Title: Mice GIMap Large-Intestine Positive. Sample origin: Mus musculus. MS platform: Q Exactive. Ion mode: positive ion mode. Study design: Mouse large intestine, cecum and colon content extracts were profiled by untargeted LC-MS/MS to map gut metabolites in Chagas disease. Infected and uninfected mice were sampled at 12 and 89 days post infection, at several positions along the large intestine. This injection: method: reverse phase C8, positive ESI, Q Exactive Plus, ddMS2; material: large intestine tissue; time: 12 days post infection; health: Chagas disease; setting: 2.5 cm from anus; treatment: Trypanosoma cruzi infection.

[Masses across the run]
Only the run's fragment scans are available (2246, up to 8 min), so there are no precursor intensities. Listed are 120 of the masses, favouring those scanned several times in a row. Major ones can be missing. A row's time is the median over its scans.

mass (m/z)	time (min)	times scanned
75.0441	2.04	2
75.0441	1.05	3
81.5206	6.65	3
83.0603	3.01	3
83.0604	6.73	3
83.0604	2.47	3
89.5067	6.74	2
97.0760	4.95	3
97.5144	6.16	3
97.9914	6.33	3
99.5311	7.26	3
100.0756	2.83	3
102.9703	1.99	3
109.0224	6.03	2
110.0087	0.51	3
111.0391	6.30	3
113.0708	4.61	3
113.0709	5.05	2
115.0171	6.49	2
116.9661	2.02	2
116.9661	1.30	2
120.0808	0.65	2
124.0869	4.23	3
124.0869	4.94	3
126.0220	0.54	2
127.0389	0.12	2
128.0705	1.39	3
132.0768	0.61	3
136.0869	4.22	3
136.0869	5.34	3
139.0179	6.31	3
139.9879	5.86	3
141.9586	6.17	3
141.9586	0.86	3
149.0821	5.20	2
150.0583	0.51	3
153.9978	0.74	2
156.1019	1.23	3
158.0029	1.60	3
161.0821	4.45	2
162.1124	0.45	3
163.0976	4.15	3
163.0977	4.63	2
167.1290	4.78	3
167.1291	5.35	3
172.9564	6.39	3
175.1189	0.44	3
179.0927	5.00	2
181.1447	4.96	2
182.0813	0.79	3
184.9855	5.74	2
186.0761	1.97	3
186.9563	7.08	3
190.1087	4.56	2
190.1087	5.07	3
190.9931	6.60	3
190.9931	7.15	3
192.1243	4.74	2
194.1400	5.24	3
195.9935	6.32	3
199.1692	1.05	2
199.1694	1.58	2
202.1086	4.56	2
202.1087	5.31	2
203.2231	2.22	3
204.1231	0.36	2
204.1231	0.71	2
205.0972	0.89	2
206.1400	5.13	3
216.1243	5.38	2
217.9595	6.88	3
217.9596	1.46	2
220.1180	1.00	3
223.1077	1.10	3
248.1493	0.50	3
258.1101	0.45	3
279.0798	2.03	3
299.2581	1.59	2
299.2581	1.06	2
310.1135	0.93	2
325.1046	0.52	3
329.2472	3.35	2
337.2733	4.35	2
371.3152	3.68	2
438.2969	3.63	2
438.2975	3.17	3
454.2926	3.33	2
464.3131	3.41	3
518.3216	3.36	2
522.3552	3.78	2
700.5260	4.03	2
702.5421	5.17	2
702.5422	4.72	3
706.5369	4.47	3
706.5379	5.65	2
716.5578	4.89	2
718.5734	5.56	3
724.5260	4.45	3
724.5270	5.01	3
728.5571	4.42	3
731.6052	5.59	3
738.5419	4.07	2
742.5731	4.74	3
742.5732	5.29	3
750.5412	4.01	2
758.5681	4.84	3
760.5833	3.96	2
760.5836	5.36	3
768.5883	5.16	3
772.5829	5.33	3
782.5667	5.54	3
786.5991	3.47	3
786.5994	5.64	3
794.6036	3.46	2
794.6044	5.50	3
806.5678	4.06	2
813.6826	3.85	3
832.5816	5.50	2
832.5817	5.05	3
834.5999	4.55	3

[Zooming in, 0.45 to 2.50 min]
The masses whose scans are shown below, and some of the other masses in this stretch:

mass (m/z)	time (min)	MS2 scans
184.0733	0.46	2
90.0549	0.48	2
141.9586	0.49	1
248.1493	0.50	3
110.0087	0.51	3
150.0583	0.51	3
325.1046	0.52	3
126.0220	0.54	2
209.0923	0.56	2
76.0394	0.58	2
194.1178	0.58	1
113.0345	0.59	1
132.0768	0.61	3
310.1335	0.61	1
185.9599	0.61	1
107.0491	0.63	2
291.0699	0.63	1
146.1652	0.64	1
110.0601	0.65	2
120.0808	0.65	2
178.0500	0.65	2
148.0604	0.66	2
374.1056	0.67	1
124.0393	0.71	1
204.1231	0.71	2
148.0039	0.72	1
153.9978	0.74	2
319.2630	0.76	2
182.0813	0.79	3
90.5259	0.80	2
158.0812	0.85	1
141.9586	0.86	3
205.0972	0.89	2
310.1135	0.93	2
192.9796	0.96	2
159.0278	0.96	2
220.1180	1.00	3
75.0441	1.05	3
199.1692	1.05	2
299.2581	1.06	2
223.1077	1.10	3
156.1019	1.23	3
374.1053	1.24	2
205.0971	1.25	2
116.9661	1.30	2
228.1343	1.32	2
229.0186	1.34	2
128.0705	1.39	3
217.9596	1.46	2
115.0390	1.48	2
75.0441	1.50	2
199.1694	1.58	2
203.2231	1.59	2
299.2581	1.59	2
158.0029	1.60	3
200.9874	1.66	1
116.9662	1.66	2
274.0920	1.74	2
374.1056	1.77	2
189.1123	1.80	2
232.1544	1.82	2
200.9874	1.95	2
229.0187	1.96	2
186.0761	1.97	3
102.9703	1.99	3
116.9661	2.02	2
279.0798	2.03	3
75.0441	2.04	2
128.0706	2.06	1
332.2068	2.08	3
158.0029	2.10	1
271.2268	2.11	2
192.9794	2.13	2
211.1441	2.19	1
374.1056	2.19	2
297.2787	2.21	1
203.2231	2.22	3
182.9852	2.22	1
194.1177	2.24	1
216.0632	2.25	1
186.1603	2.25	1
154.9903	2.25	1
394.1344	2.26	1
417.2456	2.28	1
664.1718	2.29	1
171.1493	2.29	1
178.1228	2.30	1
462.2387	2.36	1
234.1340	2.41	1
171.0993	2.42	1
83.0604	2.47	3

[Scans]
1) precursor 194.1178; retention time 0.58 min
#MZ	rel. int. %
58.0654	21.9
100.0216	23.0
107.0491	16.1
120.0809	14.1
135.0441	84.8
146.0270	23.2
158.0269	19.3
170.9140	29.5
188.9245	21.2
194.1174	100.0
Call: Likely formula C11H15NO2 ([M+H]+, ion C11H16NO2+).

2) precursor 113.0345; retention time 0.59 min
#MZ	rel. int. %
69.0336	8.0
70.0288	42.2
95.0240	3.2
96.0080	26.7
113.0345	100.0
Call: [M+H]+ of C4H4N2O2; a weak lead is Uracil, O=c1cc[nH]c(=O)[nH]1 or something close to it. Likely class: Diazines.
Peaks:
70.0288 C3H4NO+ (loss of HNCO)
95.0240 C4H3N2O+ (loss of H2O)
96.0080 C4H2NO2+ (loss of NH3)
113.0345 precursor
Candidates for C4H4N2O2 [M+H]+, with the chance of each:
44% Uracil, O=c1cc[nH]c(=O)[nH]1
56% none of these

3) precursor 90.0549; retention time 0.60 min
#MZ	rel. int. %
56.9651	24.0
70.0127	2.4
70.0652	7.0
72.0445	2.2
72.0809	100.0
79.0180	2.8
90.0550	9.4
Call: Ion formula C3H8NO2+; adduct and structure open. May be an in-source fragment. Some main peaks are unassigned, so the spectrum may be mixed.

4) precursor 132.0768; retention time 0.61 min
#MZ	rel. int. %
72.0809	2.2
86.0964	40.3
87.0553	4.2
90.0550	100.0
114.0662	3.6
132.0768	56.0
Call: [M+H]+ of C4H9N3O2, probably Creatine, CN(CC(=O)O)C(=N)N. Likely class: Carboxylic acids and derivatives.
Peaks:
87.0553 C3H7N2O+ (loss of CH3NO)
90.0550 C3H8NO2+ (loss of CH2N2)
132.0768 precursor
Candidates for C4H9N3O2 [M+H]+, with the chance of each:
89% Creatine, CN(CC(=O)O)C(=N)N
11% none of these

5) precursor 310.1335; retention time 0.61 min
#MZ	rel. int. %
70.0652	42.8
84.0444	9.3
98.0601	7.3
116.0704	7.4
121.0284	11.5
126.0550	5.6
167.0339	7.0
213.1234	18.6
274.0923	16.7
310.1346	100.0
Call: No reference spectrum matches. No confident formula. Small ions: 126.0550 C6H8NO2+, 116.0704 C5H10NO2+, 98.0601 C5H8NO+, 84.0444 C4H6NO+, 70.0652 C4H8N+. Often a marker: 84.0444 (glutamate or glutamine fragment), 70.0652 (proline immonium); isomers are possible.

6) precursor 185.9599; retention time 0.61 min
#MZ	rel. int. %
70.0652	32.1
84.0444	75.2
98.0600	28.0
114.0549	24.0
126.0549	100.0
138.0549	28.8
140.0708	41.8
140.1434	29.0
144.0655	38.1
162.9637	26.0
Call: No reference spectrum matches. No confident formula.

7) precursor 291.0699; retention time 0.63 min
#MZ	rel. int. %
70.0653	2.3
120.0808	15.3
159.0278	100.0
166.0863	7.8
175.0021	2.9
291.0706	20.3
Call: [M+Na]+ of C10H12N4O5, probably Inosine, O=c1nc[nH]c2c1ncn2C1OC(CO)C(O)C1O.
Peaks:
120.0808 C8H10N+ (loss of C2H2N3NaO5)
159.0278 C5H4N4NaO+ (loss of C5H8O4)
166.0863 C9H12NO2+ (loss of CN3NaO3)
291.0706 precursor
Candidates for C10H12N4O5 [M+Na]+, with the chance of each:
84% Inosine, O=c1nc[nH]c2c1ncn2C1OC(CO)C(O)C1O
16% none of these

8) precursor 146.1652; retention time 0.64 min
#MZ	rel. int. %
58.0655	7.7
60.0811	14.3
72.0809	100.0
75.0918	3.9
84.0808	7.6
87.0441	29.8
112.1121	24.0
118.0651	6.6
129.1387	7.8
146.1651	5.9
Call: [M+H]+ of C7H19N3, probably spermidine, NCCCCNCCCN. Likely class: Organonitrogen compounds.
Peaks:
58.0655 C3H8N+ (loss of C4H12N2)
60.0811 C3H10N+ (loss of C4H10N2)
72.0809 C4H10N+ (loss of C3H10N2)
129.1387 C7H17N2+ (loss of NH3)
146.1651 precursor
Candidates for C7H19N3 [M+H]+, with the chance of each:
89% spermidine, NCCCCNCCCN
11% none of these

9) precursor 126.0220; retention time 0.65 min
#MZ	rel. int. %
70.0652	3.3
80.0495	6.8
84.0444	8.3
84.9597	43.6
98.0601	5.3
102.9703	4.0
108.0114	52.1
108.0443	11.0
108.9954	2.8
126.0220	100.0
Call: [M+H]+ of C2H7NO3S: Taurine, NCCS(=O)(=O)O.

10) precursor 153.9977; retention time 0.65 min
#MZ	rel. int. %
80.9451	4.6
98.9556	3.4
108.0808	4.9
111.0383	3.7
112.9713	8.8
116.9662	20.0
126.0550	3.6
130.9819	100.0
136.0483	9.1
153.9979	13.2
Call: Reads as inorganic or metal-containing ion.

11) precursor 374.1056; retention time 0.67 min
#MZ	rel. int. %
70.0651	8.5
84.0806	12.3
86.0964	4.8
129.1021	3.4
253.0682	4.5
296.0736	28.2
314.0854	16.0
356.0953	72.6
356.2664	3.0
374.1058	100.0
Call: Likely formula C13H21NO10 ([M+Na]+, ion C13H21NNaO10+).
Peaks:
70.0651 C4H8N+
84.0806 C5H10N+
86.0964 C5H12N+
253.0682 C10H14NaO6+ (loss of C3H7NO4)
296.0736 C11H15NNaO7+ (loss of C2H6O3)
314.0854 C11H17NNaO8+ (loss of C2H4O2)
356.0953 C13H19NNaO9+ (loss of H2O)
374.1058 precursor
Candidates for C13H21NO10 [M+Na]+, with the chance of each:
21% N-Acetyl-9-O-acetylneuraminic acid, CC(=O)NC1C(O)CC(O)(C(=O)O)OC1C(O)C(O)COC(C)=O
18% CC(=O)NC1C(OC(C)=O)CC(O)(C(=O)O)OC1C(O)C(O)CO
11% 7-O-Acetyl-N-acetylneuraminic acid, CC(=O)NC1C(O)CC(O)(C(=O)O)OC1C(OC(C)=O)C(O)CO
4% CC(=O)N(C(C)=O)C1C(O)CC(O)(C(=O)O)OC1C(O)C(O)CO
46% none of these

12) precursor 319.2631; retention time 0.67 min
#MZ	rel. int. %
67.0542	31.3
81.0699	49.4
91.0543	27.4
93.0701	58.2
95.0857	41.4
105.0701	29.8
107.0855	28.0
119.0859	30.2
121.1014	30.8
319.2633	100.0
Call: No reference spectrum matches. No confident formula. Small ions: 121.1014 C9H13+, 119.0859 C9H11+, 107.0855 C8H11+, 105.0701 C8H9+, 95.0857 C7H11+, 93.0701 C7H9+, 91.0543 C7H7+, 81.0699 C6H9+, 67.0542 C5H7+. Often a marker: 91.0543 (benzyl or tropylium); isomers are possible.

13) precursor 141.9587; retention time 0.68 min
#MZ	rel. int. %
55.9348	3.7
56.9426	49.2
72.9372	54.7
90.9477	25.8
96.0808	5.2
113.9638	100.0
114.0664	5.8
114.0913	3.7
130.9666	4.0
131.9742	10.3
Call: Reads as inorganic or metal-containing ion.

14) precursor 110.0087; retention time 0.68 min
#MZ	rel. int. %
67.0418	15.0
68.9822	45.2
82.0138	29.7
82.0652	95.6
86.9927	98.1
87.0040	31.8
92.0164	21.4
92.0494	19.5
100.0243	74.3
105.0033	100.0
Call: Probably not a sample metabolite as such: magnesium adduct ion, MgC3H4NO2+.

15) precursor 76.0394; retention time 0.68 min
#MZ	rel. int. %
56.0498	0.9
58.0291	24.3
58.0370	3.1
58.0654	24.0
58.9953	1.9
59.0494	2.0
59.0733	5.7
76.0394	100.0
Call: Likely formula C2H5NO2 ([M+H]+, ion C2H6NO2+).

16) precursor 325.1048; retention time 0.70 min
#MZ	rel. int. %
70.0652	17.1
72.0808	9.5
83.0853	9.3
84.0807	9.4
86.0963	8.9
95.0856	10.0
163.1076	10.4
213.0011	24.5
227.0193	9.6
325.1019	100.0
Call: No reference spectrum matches. No confident formula. Small ions: 163.1076 C6H15N2O3+, 95.0856 C7H11+, 86.0963 C5H12N+, 84.0807 C5H10N+, 83.0853 C6H11+, 72.0808 C4H10N+, 70.0652 C4H8N+. Often a marker: 86.0963 (leucine or isoleucine immonium), 84.0807 (lysine or pipecolate immonium), 70.0652 (proline immonium); isomers are possible.

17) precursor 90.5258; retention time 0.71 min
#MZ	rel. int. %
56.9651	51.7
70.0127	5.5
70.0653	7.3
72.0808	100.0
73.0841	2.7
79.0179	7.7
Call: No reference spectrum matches. No confident formula.

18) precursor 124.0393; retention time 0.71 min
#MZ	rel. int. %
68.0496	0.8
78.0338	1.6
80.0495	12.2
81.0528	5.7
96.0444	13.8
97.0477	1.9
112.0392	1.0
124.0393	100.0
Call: [M+H]+ of C6H5NO2; a weak lead is nicotinic acid, O=C(O)c1cccnc1 or something close to it. Likely class: Pyridines and derivatives.
Peaks:
68.0496 C4H6N+ (loss of C2O2)
78.0338 C5H4N+ (loss of CH2O2)
80.0495 C5H6N+ (loss of CO2)
96.0444 C5H6NO+ (loss of CO)
124.0393 precursor
Candidates for C6H5NO2 [M+H]+, with the chance of each:
44% nicotinic acid, O=C(O)c1cccnc1
56% none of these

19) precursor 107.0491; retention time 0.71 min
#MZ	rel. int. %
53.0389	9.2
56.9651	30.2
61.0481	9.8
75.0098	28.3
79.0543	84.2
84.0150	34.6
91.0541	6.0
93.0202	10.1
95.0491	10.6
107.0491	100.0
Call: Ion formula C7H7O+; adduct and structure open.

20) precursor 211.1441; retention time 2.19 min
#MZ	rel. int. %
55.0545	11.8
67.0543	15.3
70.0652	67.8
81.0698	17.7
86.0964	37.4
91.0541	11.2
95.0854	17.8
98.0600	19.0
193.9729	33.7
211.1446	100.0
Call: [M+H]+ of C11H18N2O2; probably Cyclo(proline-leucine), CC(C)CC1NC(=O)C2CCCN2C1=O or a near isomer. Likely class: Carboxylic acids and derivatives.
Peaks:
55.0545 C4H7+ (loss of C7H12N2O2)
67.0543 C5H7+ (loss of C6H12N2O2)
70.0652 C4H8N+ (loss of C7H11NO2)
81.0698 C6H9+ (loss of C5H10N2O2)
86.0964 C5H12N+ (loss of C6H7NO2)
91.0541 C7H7+ (loss of C4H12N2O2)
95.0854 C7H11+ (loss of C4H8N2O2)
98.0600 C5H8NO+ (loss of C6H11NO)
211.1446 precursor
Candidates for C11H18N2O2 [M+H]+, with the chance of each:
35% Cyclo(proline-leucine), CC(C)CC1NC(=O)C2CCCN2C1=O
65% none of these

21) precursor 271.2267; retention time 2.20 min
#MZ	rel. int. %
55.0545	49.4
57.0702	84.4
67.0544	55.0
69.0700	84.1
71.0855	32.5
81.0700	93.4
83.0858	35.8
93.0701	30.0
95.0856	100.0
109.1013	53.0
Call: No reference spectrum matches. No confident formula. Small ions: 109.1013 C8H13+, 95.0856 C7H11+, 83.0858 C6H11+, 81.0700 C6H9+, 71.0855 C5H11+, 69.0700 C5H9+, 67.0544 C5H7+, 57.0702 C4H9+, 55.0545 C4H7+.

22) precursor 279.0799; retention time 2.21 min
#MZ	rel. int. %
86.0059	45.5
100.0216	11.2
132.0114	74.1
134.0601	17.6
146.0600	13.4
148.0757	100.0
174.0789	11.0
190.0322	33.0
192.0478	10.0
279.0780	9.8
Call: [M+H]+ of C13H14N2O3S, probably O=C(O)C1CSC(Cc2c[nH]c3ccc(O)cc23)N1.
Peaks:
86.0059 C3H4NS+ (loss of C10H11NO3)
100.0216 C4H6NS+ (loss of C9H9NO3)
132.0114 C4H6NO2S+ (loss of C9H9NO)
134.0601 C8H8NO+ (loss of C5H7NO2S)
146.0600 C9H8NO+ (loss of C4H7NO2S)
148.0757 C9H10NO+ (loss of C4H5NO2S)
174.0789 C10H10N2O+•
190.0322 C10H8NOS+ (loss of C3H7NO2)
192.0478 C10H10NOS+ (loss of C3H5NO2)
279.0780 precursor
Candidates for C13H14N2O3S [M+H]+, with the chance of each:
72% O=C(O)C1CSC(Cc2c[nH]c3ccc(O)cc23)N1
28% none of these

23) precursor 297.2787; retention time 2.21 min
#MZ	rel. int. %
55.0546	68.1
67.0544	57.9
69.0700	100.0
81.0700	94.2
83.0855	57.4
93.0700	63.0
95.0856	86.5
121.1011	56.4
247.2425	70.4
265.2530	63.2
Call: A weak lead: FA 18:1 methyl ester, C19H36O2, [M+H]+.
Peaks:
55.0546 C4H7+
67.0544 C5H7+
69.0700 C5H9+
81.0700 C6H9+
83.0855 C6H11+
93.0700 C7H9+
95.0856 C7H11+
121.1011 C9H13+
247.2425 C18H31+
265.2530 C18H33O+ (loss of CH4O)

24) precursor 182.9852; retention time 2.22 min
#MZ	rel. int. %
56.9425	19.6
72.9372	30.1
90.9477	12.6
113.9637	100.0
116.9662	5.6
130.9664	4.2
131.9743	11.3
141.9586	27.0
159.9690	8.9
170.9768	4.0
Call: Reads as inorganic or metal-containing ion.

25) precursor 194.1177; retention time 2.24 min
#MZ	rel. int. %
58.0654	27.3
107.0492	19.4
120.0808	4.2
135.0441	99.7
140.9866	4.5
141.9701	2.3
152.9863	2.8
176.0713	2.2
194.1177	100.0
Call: Tentatively (4-carboxyphenyl)methyl-trimethylazanium, C[N+](C)(C)Cc1ccc(C(=O)O)cc1 (C11H16NO2, [M]+).
Peaks:
58.0654 C3H8N+ (loss of C8H8O2)
107.0492 C7H7O+ (loss of C4H9NO)
120.0808 C8H10N+ (loss of C3H6O2)
135.0441 C8H7O2+ (loss of C3H9N)
194.1177 precursor
Candidates for C11H16NO2 [M]+, with the chance of each:
56% (4-carboxyphenyl)methyl-trimethylazanium, C[N+](C)(C)Cc1ccc(C(=O)O)cc1
6% (3-carboxyphenyl)methyl-trimethylazanium, C[N+](C)(C)Cc1cccc(C(=O)O)c1
38% none of these

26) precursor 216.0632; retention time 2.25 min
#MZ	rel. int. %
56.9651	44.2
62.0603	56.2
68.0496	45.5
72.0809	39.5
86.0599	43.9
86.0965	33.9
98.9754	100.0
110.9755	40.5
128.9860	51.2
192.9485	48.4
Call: Tentative composition C10H11NNaO3+. This ion alone may not settle the call.

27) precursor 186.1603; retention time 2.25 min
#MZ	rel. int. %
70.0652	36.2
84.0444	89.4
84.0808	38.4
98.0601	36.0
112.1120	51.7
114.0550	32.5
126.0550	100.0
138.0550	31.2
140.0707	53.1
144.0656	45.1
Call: Tentative composition C9H20N3O+. This ion alone may not settle the call.

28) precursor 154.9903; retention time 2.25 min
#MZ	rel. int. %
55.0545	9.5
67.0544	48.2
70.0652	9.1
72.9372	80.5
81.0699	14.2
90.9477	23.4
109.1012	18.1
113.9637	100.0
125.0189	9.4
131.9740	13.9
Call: Probably not a sample metabolite as such: iron adduct ion, FeC4H7N2O+.

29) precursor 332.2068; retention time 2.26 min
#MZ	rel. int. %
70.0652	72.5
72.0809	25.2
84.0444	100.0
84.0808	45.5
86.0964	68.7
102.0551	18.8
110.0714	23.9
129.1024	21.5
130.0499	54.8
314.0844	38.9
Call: Likely formula C16H29NO6 ([M+H]+, ion C16H30NO6+). A better scan would help confirm this.
Peaks:
70.0652 C4H8N+
72.0809 C4H10N+
84.0444 C4H6NO+
84.0808 C5H10N+
86.0964 C5H12N+
102.0551 C4H8NO2+
130.0499 C5H8NO3+
Candidates for C16H29NO6 [M+H]+, with the chance of each:
12% 3-hydroxyundecanoyl glutamic acid, CCCCCCCCC(O)CC(=O)NC(CCC(=O)O)C(=O)O (in silico)
88% none of these

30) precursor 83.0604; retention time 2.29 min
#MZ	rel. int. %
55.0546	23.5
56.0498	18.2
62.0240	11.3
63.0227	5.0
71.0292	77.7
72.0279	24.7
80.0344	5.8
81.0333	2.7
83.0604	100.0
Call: Likely formula C4H6N2 ([M+H]+, ion C4H7N2+).

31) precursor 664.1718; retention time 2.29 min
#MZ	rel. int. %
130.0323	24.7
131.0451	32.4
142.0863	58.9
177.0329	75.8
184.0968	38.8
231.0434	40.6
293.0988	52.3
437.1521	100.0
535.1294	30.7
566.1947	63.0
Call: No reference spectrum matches. No confident formula. Losses from the precursor: H3PO4 to 566.1947, C5H7NO3 to 535.1294. Small ions: 142.0863 C7H12NO2+.

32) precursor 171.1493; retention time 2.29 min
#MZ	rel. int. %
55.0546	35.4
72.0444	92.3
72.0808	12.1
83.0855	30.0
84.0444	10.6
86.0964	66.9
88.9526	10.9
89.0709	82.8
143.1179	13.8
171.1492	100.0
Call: Likely formula C9H18N2O ([M+H]+, ion C9H19N2O+).
Peaks:
55.0546 C4H7+ (loss of C5H12N2O)
72.0444 C3H6NO+ (loss of C6H13N)
72.0808 C4H10N+ (loss of C5H9NO)
83.0855 C6H11+ (loss of C3H8N2O)
84.0444 C4H6NO+ (loss of C5H13N)
86.0964 C5H12N+ (loss of C4H7NO)
89.0709 C3H9N2O+ (loss of C6H10)
143.1179 C7H15N2O+ (loss of C2H4)
171.1492 precursor
Candidates for C9H18N2O [M+H]+, with the chance of each:
15% 3-Cyclohexyl-1,1-dimethylurea, CN(C)C(=O)NC1CCCCC1
4% [(E)-hex-2-enyl] N,N-dimethylcarbamimidate, CCCC=CCOC(=N)N(C)C
81% none of these

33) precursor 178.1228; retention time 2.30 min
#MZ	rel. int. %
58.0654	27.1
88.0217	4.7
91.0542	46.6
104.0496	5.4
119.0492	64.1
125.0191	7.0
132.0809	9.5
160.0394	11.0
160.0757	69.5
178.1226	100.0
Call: Ion formula C11H16NO+; adduct and structure open.
Peaks:
58.0654 C3H8N+ (loss of C8H8O)
91.0542 C7H7+ (loss of C4H9NO)
104.0496 C7H6N+ (loss of C4H10O)
119.0492 C8H7O+ (loss of C3H9N)
132.0809 C9H10N+ (loss of C2H6O)
178.1226 precursor
Candidates for C11H16NO [M]+, with the chance of each:
49% trimethyl(phenacyl)azanium, C[N+](C)(C)CC(=O)c1ccccc1
51% none of these

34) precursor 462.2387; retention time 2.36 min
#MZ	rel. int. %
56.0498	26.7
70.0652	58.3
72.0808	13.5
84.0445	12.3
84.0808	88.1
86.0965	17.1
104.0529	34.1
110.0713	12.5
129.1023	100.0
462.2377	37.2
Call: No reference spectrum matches. Candidate ion formulas, none certain: C27H32N3O4+ 0.79. Top candidate: [M+H]+ of C27H31N3O4. If C27H32N3O4+: fragment formulas: 129.1023 C6H13N2O+, 110.0713 C5H8N3+, 86.0965 C5H12N+, 84.0808 C5H10N+, 84.0445 C4H6NO+, 72.0808 C4H10N+, 70.0652 C4H8N+, 56.0498 C3H6N+.

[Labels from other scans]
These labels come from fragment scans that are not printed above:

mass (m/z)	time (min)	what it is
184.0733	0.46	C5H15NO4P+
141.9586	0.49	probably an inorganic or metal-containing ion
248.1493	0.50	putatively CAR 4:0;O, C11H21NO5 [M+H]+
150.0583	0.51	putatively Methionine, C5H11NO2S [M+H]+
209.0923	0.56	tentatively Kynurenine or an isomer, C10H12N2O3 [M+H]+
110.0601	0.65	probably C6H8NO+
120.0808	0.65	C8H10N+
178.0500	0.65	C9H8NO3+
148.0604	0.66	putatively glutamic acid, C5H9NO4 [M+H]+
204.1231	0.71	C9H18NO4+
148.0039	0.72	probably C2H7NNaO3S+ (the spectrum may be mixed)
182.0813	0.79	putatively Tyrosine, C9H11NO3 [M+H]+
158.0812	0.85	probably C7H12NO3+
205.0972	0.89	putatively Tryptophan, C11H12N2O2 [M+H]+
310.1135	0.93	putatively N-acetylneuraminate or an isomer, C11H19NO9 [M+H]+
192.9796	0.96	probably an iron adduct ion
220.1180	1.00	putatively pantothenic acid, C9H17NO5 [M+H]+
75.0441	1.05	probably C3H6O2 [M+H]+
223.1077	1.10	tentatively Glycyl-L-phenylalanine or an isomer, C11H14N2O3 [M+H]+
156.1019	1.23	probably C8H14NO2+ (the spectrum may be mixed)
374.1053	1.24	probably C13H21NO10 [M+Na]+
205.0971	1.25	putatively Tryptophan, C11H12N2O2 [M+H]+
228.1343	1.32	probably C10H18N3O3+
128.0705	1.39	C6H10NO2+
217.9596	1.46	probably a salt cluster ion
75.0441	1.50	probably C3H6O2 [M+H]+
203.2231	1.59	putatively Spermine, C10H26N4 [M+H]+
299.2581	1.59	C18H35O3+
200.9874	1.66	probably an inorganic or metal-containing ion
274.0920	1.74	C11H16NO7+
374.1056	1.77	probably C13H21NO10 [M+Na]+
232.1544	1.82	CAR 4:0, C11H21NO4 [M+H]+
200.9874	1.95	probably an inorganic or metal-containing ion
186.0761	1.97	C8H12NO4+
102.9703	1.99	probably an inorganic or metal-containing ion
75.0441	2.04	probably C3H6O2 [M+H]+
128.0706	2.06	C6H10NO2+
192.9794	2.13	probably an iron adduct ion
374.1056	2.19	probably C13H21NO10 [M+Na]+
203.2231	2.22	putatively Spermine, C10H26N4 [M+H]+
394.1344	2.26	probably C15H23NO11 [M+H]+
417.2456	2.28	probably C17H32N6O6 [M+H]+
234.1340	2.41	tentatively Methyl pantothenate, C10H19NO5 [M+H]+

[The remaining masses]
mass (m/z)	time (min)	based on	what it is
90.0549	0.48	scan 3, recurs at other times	probably C3H8NO2+ (the spectrum may be mixed) (perhaps background, or a peak's tail)
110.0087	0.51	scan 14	probably a magnesium adduct ion
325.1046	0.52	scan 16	no label
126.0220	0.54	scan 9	likely Taurine, C2H7NO3S [M+H]+
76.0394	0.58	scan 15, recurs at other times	probably C2H5NO2 [M+H]+ (perhaps background, or a peak's tail)
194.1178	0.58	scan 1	probably C11H15NO2 [M+H]+
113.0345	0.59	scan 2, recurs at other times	tentatively Uracil or an isomer, C4H4N2O2 [M+H]+ (perhaps background, or a peak's tail)
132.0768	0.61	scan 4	likely Creatine, C4H9N3O2 [M+H]+
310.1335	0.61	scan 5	no label
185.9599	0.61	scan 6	no label
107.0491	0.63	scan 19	probably C7H7O+
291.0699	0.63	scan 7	likely Inosine, C10H12N4O5 [M+Na]+
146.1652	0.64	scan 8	likely spermidine, C7H19N3 [M+H]+
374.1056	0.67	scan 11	probably C13H21NO10 [M+Na]+
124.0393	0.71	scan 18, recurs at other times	tentatively nicotinic acid or an isomer, C6H5NO2 [M+H]+ (perhaps background, or a peak's tail)
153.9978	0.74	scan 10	probably an inorganic or metal-containing ion
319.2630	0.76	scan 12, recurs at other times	no label (perhaps background, or a peak's tail)
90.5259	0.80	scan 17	no label
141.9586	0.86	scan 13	probably an inorganic or metal-containing ion
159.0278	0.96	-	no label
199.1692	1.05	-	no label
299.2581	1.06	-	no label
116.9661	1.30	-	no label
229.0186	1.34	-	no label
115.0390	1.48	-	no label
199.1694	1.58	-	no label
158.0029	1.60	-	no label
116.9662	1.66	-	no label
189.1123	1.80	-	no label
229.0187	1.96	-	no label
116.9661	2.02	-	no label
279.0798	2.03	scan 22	likely O=C(O)C1CSC(Cc2c[nH]c3ccc(O)cc23)N1, C13H14N2O3S [M+H]+
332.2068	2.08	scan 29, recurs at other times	probably C16H29NO6 [M+H]+ (perhaps background, or a peak's tail)
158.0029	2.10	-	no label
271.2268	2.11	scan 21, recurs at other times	no label (perhaps background, or a peak's tail)
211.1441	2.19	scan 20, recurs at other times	likely Cyclo(proline-leucine) or an isomer, C11H18N2O2 [M+H]+ (perhaps background, or a peak's tail)
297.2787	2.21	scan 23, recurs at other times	tentatively FA 18:1 methyl ester, C19H36O2 [M+H]+ (perhaps background, or a peak's tail)
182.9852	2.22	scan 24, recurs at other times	probably an inorganic or metal-containing ion (perhaps background, or a peak's tail)
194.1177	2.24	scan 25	tentatively (4-carboxyphenyl)methyl-trimethylazanium, C11H16NO2 [M]+, usually a lab contaminant
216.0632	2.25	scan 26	tentatively C10H11NNaO3+
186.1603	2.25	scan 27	tentatively C9H20N3O+
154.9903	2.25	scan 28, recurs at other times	probably an iron adduct ion (perhaps background, or a peak's tail)
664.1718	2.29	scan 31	no label
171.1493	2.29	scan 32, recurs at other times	probably C9H18N2O [M+H]+ (perhaps background, or a peak's tail)
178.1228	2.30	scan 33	C11H16NO+
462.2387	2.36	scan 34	no label
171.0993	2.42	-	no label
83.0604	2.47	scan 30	probably C4H6N2 [M+H]+